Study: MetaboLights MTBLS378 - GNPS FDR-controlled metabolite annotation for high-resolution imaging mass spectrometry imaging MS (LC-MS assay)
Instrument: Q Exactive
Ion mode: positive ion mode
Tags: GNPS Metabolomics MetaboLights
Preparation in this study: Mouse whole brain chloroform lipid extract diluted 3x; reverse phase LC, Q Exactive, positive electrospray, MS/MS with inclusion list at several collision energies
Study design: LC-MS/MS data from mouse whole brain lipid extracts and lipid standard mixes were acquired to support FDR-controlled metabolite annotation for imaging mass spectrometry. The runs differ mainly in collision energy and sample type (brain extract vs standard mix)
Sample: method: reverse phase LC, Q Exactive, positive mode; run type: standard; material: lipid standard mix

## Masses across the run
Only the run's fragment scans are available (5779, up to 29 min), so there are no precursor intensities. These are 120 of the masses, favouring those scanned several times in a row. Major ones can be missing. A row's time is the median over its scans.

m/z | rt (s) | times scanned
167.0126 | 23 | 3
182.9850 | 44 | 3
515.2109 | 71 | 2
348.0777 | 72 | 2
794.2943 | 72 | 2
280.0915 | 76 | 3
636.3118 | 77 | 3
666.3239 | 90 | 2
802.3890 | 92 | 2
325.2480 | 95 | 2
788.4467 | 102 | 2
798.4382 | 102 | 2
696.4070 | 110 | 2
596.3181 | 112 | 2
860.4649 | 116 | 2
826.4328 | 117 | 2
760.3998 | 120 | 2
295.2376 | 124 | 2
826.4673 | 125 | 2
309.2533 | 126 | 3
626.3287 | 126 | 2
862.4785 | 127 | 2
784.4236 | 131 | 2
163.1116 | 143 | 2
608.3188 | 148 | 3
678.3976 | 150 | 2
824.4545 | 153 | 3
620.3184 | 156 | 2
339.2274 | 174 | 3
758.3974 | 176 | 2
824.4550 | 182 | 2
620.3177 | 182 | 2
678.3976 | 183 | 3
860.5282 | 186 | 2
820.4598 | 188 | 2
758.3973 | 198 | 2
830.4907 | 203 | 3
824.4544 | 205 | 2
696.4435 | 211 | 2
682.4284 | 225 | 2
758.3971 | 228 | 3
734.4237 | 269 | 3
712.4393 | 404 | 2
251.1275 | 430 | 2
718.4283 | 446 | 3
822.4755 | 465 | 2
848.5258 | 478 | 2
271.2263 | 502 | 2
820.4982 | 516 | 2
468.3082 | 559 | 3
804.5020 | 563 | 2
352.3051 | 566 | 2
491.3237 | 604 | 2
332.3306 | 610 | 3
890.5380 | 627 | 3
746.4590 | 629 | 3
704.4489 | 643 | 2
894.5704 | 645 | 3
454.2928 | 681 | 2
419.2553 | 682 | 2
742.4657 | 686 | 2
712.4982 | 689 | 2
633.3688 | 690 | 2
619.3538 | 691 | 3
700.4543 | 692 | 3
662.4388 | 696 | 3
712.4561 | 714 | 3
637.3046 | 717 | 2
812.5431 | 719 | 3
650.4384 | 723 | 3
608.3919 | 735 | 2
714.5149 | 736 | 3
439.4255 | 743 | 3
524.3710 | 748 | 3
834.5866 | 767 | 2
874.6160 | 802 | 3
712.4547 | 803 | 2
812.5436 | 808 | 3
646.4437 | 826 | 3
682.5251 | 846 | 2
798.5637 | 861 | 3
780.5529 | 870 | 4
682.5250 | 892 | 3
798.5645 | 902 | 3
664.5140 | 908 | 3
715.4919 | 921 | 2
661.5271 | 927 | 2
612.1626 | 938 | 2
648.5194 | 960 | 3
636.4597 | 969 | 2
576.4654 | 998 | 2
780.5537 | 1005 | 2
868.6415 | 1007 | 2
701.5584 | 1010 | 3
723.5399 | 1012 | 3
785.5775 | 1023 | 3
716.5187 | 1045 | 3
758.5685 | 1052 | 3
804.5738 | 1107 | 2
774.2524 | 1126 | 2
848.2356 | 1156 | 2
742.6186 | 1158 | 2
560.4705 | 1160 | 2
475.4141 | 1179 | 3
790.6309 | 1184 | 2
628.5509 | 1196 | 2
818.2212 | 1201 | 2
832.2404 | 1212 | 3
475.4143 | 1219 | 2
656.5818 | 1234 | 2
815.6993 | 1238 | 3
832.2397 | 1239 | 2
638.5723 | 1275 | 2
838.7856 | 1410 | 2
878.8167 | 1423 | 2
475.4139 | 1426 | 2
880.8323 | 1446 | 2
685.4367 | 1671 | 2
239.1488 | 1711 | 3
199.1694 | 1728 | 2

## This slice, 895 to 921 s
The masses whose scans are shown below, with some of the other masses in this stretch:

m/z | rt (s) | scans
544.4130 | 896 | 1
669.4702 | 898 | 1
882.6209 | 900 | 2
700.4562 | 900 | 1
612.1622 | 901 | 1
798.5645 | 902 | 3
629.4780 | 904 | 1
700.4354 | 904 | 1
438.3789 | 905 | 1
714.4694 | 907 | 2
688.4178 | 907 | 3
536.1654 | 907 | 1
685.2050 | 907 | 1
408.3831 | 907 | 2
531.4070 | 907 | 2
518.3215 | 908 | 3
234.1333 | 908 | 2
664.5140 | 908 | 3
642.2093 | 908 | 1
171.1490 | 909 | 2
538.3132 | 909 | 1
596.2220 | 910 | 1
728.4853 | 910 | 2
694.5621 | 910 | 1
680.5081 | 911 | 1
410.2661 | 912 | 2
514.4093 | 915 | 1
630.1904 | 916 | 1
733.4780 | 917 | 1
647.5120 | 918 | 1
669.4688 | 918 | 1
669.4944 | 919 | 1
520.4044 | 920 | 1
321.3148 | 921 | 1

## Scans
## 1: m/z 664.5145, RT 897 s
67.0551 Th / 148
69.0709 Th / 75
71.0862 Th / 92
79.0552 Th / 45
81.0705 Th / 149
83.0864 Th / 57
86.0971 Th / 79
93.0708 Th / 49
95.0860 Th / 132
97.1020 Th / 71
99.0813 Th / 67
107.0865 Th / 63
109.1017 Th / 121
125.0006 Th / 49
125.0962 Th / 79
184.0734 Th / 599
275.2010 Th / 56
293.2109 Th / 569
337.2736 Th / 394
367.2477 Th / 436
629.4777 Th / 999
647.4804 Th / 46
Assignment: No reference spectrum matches. Formula: undetermined. Low-mass fragments fit 109.1017 C8H13+, 107.0865 C8H11+, 99.0813 C6H11O+, 97.1020 C7H13+, 95.0860 C7H11+, 86.0971 C5H12N+, 83.0864 C6H11+, 81.0705 C6H9+, 71.0862 C5H11+, 67.0551 C5H7+.

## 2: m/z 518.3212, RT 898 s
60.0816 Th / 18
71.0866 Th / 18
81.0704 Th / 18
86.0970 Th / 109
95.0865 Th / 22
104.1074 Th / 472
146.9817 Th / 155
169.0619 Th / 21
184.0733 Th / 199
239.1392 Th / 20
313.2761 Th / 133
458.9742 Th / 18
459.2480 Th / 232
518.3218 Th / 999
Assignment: [M+Na]+ of LPC 16:0, C24H50NO7P; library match, given at the level the spectrum supports. Branching and the place of the chain on the backbone are not determined.
Peak assignments:
- 518.3218 C24H50NNaO7P+ precursor
- 313.2761 C19H37O3+
- 146.9817 C2H5NaO4P+
- 104.1074 C5H14NO+
- 95.0865 C7H11+
- 86.0970 C5H12N+
- 81.0704 C6H9+

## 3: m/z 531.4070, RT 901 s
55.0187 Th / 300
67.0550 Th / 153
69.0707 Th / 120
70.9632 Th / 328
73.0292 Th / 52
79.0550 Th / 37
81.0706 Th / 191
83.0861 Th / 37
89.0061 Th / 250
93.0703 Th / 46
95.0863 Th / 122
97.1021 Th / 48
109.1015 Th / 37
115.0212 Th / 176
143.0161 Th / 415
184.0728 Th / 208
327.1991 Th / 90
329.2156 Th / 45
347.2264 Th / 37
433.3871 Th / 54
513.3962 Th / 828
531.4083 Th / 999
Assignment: Best ion formula, uncertain: C30H59O5S+. Estimated probability 0.51.
Peak assignments:
- 531.4083 C30H59O5S+ precursor
- 433.3871 C29H53S+
- 347.2264 C18H35O4S+
- 329.2156 C18H33O3S+
- 143.0161 C6H7O2S+
- 115.0212 C5H7OS+
- 109.1015 C8H13+
- 97.1021 C7H13+
- 95.0863 C7H11+
- 93.0703 C7H9+
- 89.0061 C3H5OS+
- 83.0861 C6H11+
- 81.0706 C6H9+
- 79.0550 C6H7+
- 73.0292 C3H5O2+
- 69.0707 C5H9+
- 67.0550 C5H7+
- 55.0187 C3H3O+

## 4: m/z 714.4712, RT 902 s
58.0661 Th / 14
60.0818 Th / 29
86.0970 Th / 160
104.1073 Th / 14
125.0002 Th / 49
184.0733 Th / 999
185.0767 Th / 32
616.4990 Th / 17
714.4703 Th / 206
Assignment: The ion is C38H69NO9P+. Estimated probability 0.90.
Peak assignments:
- 714.4703 C38H69NO9P+ precursor
- 86.0970 C5H12N+

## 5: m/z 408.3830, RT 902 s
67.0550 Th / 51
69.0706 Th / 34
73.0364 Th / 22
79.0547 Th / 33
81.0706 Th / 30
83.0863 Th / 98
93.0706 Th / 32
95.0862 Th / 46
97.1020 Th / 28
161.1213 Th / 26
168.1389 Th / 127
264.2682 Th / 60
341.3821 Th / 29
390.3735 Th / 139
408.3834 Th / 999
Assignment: The ion is C26H50NO2+. Estimated probability 1.00.
Peak assignments:
- 408.3834 C26H50NO2+ precursor
- 390.3735 C26H48NO+ loss of H2O
- 168.1389 C10H18NO+
- 161.1213 C11H15N+•
- 97.1020 C7H13+
- 95.0862 C7H11+
- 93.0706 C7H9+
- 83.0863 C6H11+
- 81.0706 C6H9+
- 79.0547 C6H7+
- 69.0706 C5H9+
- 67.0550 C5H7+

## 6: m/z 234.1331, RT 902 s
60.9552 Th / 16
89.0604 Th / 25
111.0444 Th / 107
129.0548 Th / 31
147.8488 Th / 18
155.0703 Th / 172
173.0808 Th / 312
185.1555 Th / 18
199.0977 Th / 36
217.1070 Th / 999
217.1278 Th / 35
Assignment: The ion is C10H20NO5+. Estimated probability 1.00.
Peak assignments:
- 217.1070 C10H17O5+ loss of NH3
- 173.0808 C8H13O4+ loss of C2H7NO
- 155.0703 C8H11O3+
- 111.0444 C6H7O2+

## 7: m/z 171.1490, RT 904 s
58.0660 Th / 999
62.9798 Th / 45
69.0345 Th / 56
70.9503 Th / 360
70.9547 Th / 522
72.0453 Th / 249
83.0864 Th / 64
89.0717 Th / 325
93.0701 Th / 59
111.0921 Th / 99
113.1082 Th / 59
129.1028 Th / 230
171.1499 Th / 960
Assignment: The ion is C9H19N2O+. Estimated probability 1.00.
Peak assignments:
- 171.1499 C9H19N2O+ precursor
- 129.1028 C6H13N2O+ loss of C3H6
- 113.1082 C6H13N2+ loss of C3H6O
- 111.0921 C6H11N2+ loss of C3H8O
- 93.0701 C7H9+
- 89.0717 C3H9N2O+ loss of C6H10
- 83.0864 C6H11+ loss of C3H8N2O
- 72.0453 C3H6NO+ loss of C6H13N
- 69.0345 C4H5O+
- 58.0660 C3H8N+

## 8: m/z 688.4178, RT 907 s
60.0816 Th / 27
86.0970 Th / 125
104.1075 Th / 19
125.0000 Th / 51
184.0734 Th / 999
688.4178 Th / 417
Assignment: Ion C35H63NO10P+, likely [M+H]+ of C35H62NO10P; structure open. Estimated probability 0.86.
Peak assignments:
- 688.4178 C35H63NO10P+ precursor
- 86.0970 C5H12N+

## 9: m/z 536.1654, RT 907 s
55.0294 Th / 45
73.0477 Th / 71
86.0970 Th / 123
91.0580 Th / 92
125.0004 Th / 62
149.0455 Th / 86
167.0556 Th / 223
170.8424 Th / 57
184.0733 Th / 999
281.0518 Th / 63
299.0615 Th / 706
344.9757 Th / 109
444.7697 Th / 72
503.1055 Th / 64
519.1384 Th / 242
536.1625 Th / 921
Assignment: Reads as siloxane background ion. Estimated probability 0.95.

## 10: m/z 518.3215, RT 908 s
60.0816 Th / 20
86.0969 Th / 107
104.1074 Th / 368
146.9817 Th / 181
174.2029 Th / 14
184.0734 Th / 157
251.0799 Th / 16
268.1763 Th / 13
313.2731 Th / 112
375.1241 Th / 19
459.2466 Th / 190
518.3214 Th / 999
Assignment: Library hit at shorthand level: LPC 16:0 | C24H50NO7P | [M+Na]+.
Peak assignments:
- 518.3214 C24H50NNaO7P+ precursor
- 146.9817 C2H5NaO4P+
- 104.1074 C5H14NO+
- 86.0969 C5H12N+

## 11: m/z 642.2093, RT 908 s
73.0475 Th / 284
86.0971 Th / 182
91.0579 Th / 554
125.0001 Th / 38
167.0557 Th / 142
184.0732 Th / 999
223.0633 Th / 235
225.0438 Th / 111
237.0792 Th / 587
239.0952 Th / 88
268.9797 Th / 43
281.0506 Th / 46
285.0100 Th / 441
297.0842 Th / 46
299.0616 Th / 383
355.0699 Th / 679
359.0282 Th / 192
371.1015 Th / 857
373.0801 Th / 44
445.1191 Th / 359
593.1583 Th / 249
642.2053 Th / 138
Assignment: Reads as siloxane background ion. This scan alone may not settle the call. Estimated probability 0.93.

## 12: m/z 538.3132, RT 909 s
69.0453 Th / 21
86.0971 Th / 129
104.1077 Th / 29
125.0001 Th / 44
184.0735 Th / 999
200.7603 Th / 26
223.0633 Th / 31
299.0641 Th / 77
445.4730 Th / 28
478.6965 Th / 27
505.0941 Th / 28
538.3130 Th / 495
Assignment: A weak lead: PC 17:1;O, C25H48NO9P, [M+H]+. Estimated probability 0.54.
Peak assignments:
- 538.3130 C25H49NO9P+ precursor
- 86.0971 C5H12N+

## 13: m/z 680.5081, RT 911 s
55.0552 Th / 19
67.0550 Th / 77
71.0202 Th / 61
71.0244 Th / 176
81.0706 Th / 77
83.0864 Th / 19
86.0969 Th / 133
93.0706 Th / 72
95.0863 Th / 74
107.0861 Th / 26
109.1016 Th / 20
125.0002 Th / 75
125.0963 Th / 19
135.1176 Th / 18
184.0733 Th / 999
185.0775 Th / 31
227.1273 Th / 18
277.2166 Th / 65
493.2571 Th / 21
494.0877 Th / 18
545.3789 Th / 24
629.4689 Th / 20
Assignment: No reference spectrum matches. Formula: undetermined. Low-mass fragments fit 95.0863 C7H11+, 93.0706 C7H9+, 86.0969 C5H12N+, 81.0706 C6H9+, 71.0244 C2H3N2O+, 67.0550 C5H7+.

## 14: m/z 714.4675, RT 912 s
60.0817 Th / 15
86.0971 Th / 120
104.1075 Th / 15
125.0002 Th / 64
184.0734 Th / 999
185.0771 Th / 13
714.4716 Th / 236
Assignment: The ion is C38H69NO9P+. Estimated probability 0.90.
Peak assignments:
- 714.4716 C38H69NO9P+ precursor
- 86.0971 C5H12N+

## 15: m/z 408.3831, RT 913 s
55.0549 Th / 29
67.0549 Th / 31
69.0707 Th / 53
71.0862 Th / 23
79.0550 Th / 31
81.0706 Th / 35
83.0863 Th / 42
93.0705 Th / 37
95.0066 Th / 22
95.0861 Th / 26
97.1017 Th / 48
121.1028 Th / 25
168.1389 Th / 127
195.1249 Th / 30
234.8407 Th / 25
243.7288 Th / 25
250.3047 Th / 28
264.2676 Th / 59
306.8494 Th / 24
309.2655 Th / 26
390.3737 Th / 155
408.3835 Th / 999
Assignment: The ion is C26H50NO2+. Estimated probability 1.00.
Peak assignments:
- 408.3835 C26H50NO2+ precursor
- 390.3737 C26H48NO+ loss of H2O
- 168.1389 C10H18NO+
- 97.1017 C7H13+
- 95.0861 C7H11+
- 93.0705 C7H9+
- 83.0863 C6H11+
- 81.0706 C6H9+
- 79.0550 C6H7+
- 71.0862 C5H11+
- 69.0707 C5H9+
- 67.0549 C5H7+
- 55.0549 C4H7+

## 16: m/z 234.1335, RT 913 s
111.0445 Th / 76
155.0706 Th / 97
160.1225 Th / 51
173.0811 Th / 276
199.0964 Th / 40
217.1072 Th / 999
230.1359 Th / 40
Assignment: The ion is C10H20NO5+. Estimated probability 1.00.
Peak assignments:
- 217.1072 C10H17O5+ loss of NH3
- 199.0964 C10H15O4+ loss of H2O + NH3
- 173.0811 C8H13O4+ loss of C2H7NO
- 155.0706 C8H11O3+
- 111.0445 C6H7O2+

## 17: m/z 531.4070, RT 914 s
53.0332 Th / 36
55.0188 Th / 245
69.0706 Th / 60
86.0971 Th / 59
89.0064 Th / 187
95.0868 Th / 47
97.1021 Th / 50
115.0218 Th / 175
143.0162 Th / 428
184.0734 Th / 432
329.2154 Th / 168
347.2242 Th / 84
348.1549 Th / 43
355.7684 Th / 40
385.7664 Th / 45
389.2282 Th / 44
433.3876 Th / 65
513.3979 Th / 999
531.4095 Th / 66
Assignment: Formula C30H58O5S ([M+H]+), rings plus double bonds: 2. No structure assigned.
Peak assignments:
- 531.4095 C30H59O5S+ precursor
- 513.3979 C30H57O4S+ loss of H2O
- 433.3876 C29H53S+
- 329.2154 C18H33O3S+
- 143.0162 C6H7O2S+
- 115.0218 C5H7OS+
- 97.1021 C7H13+
- 95.0868 C7H11+
- 89.0064 C3H5OS+
- 69.0706 C5H9+
- 55.0188 C3H3O+

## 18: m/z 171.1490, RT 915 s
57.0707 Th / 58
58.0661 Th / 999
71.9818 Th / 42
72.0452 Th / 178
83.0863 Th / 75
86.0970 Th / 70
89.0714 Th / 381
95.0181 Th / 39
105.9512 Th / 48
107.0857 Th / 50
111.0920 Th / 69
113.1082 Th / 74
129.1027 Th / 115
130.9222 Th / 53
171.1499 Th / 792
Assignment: The ion is C9H19N2O+. Estimated probability 1.00.
Peak assignments:
- 171.1499 C9H19N2O+ precursor
- 129.1027 C6H13N2O+ loss of C3H6
- 113.1082 C6H13N2+ loss of C3H6O
- 111.0920 C6H11N2+ loss of C3H8O
- 107.0857 C8H11+
- 89.0714 C3H9N2O+ loss of C6H10
- 86.0970 C5H12N+ loss of C4H7NO
- 83.0863 C6H11+ loss of C3H8N2O
- 72.0452 C3H6NO+ loss of C6H13N
- 58.0661 C3H8N+
- 57.0707 C4H9+

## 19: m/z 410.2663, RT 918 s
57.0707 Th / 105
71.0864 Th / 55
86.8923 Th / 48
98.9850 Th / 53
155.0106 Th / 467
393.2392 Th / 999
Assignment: Best ion formula, uncertain: C19H41NO6P+.

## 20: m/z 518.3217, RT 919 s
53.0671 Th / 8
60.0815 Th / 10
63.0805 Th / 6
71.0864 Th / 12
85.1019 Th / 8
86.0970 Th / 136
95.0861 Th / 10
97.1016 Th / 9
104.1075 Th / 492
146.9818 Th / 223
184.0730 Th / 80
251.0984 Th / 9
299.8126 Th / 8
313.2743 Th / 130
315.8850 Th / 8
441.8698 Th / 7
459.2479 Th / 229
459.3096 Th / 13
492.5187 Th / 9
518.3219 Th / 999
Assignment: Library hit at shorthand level: LPC 16:0 | C24H50NO7P | [M+Na]+.
Peak assignments:
- 518.3219 C24H50NNaO7P+ precursor
- 313.2743 C19H37O3+
- 146.9818 C2H5NaO4P+
- 104.1075 C5H14NO+
- 95.0861 C7H11+
- 86.0970 C5H12N+
- 85.1019 C6H13+

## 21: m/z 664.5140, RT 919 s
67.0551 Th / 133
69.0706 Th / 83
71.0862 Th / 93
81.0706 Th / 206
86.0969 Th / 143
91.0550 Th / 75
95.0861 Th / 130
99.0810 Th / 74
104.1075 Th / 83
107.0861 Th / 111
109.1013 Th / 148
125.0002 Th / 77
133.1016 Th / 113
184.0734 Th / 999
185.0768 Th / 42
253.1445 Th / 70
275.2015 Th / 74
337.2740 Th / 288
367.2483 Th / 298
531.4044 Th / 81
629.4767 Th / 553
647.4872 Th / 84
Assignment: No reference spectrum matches. Formula: undetermined. Low-mass fragments fit 133.1016 C10H13+, 109.1013 C8H13+, 107.0861 C8H11+, 104.1075 C5H14NO+, 99.0810 C6H11O+, 95.0861 C7H11+, 91.0550 C7H7+, 86.0969 C5H12N+, 81.0706 C6H9+, 71.0862 C5H11+, 69.0706 C5H9+, 67.0551 C5H7+.

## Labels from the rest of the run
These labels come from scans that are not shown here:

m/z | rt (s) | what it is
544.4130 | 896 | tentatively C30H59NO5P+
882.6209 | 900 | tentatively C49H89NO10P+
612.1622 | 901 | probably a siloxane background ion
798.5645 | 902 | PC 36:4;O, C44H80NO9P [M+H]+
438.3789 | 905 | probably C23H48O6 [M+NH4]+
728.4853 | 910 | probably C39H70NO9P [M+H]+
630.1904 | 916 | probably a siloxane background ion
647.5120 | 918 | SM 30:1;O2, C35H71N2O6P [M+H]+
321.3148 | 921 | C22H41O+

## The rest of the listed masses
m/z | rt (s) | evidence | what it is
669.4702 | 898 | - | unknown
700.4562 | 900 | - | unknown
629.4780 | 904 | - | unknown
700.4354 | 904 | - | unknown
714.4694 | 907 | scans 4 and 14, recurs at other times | C38H69NO9P+ (perhaps background, or a peak's tail)
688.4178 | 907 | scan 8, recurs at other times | probably C35H62NO10P [M+H]+ (perhaps background, or a peak's tail)
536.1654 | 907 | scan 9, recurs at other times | probably a siloxane background ion (perhaps background, or a peak's tail)
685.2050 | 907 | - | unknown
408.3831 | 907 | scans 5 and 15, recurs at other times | C26H50NO2+ (perhaps background, or a peak's tail)
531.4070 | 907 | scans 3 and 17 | probably C30H58O5S [M+H]+
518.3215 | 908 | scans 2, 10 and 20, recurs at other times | putatively LPC 16:0, C24H50NO7P [M+Na]+ (perhaps background, or a peak's tail)
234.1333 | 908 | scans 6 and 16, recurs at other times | C10H20NO5+ (perhaps background, or a peak's tail)
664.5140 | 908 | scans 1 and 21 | unknown
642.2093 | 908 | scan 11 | probably a siloxane background ion
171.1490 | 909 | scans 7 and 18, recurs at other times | C9H19N2O+ (perhaps background, or a peak's tail)
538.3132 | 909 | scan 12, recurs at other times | tentatively PC 17:1;O, C25H48NO9P [M+H]+ (perhaps background, or a peak's tail)
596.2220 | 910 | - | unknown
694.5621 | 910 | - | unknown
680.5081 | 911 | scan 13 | unknown
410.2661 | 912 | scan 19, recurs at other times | tentatively C19H41NO6P+ (perhaps background, or a peak's tail)
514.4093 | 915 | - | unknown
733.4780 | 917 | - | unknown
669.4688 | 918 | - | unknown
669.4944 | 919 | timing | probably [M+Na]+ of the molecule that gives 647.5120 (SM 30:1;O2)
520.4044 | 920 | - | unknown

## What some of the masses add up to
- At 918 s, 2 masses probably come from one molecule, SM 30:1;O2 (C35H71N2O6P): 647.5120 [M+H]+ and 669.4944 [M+Na]+.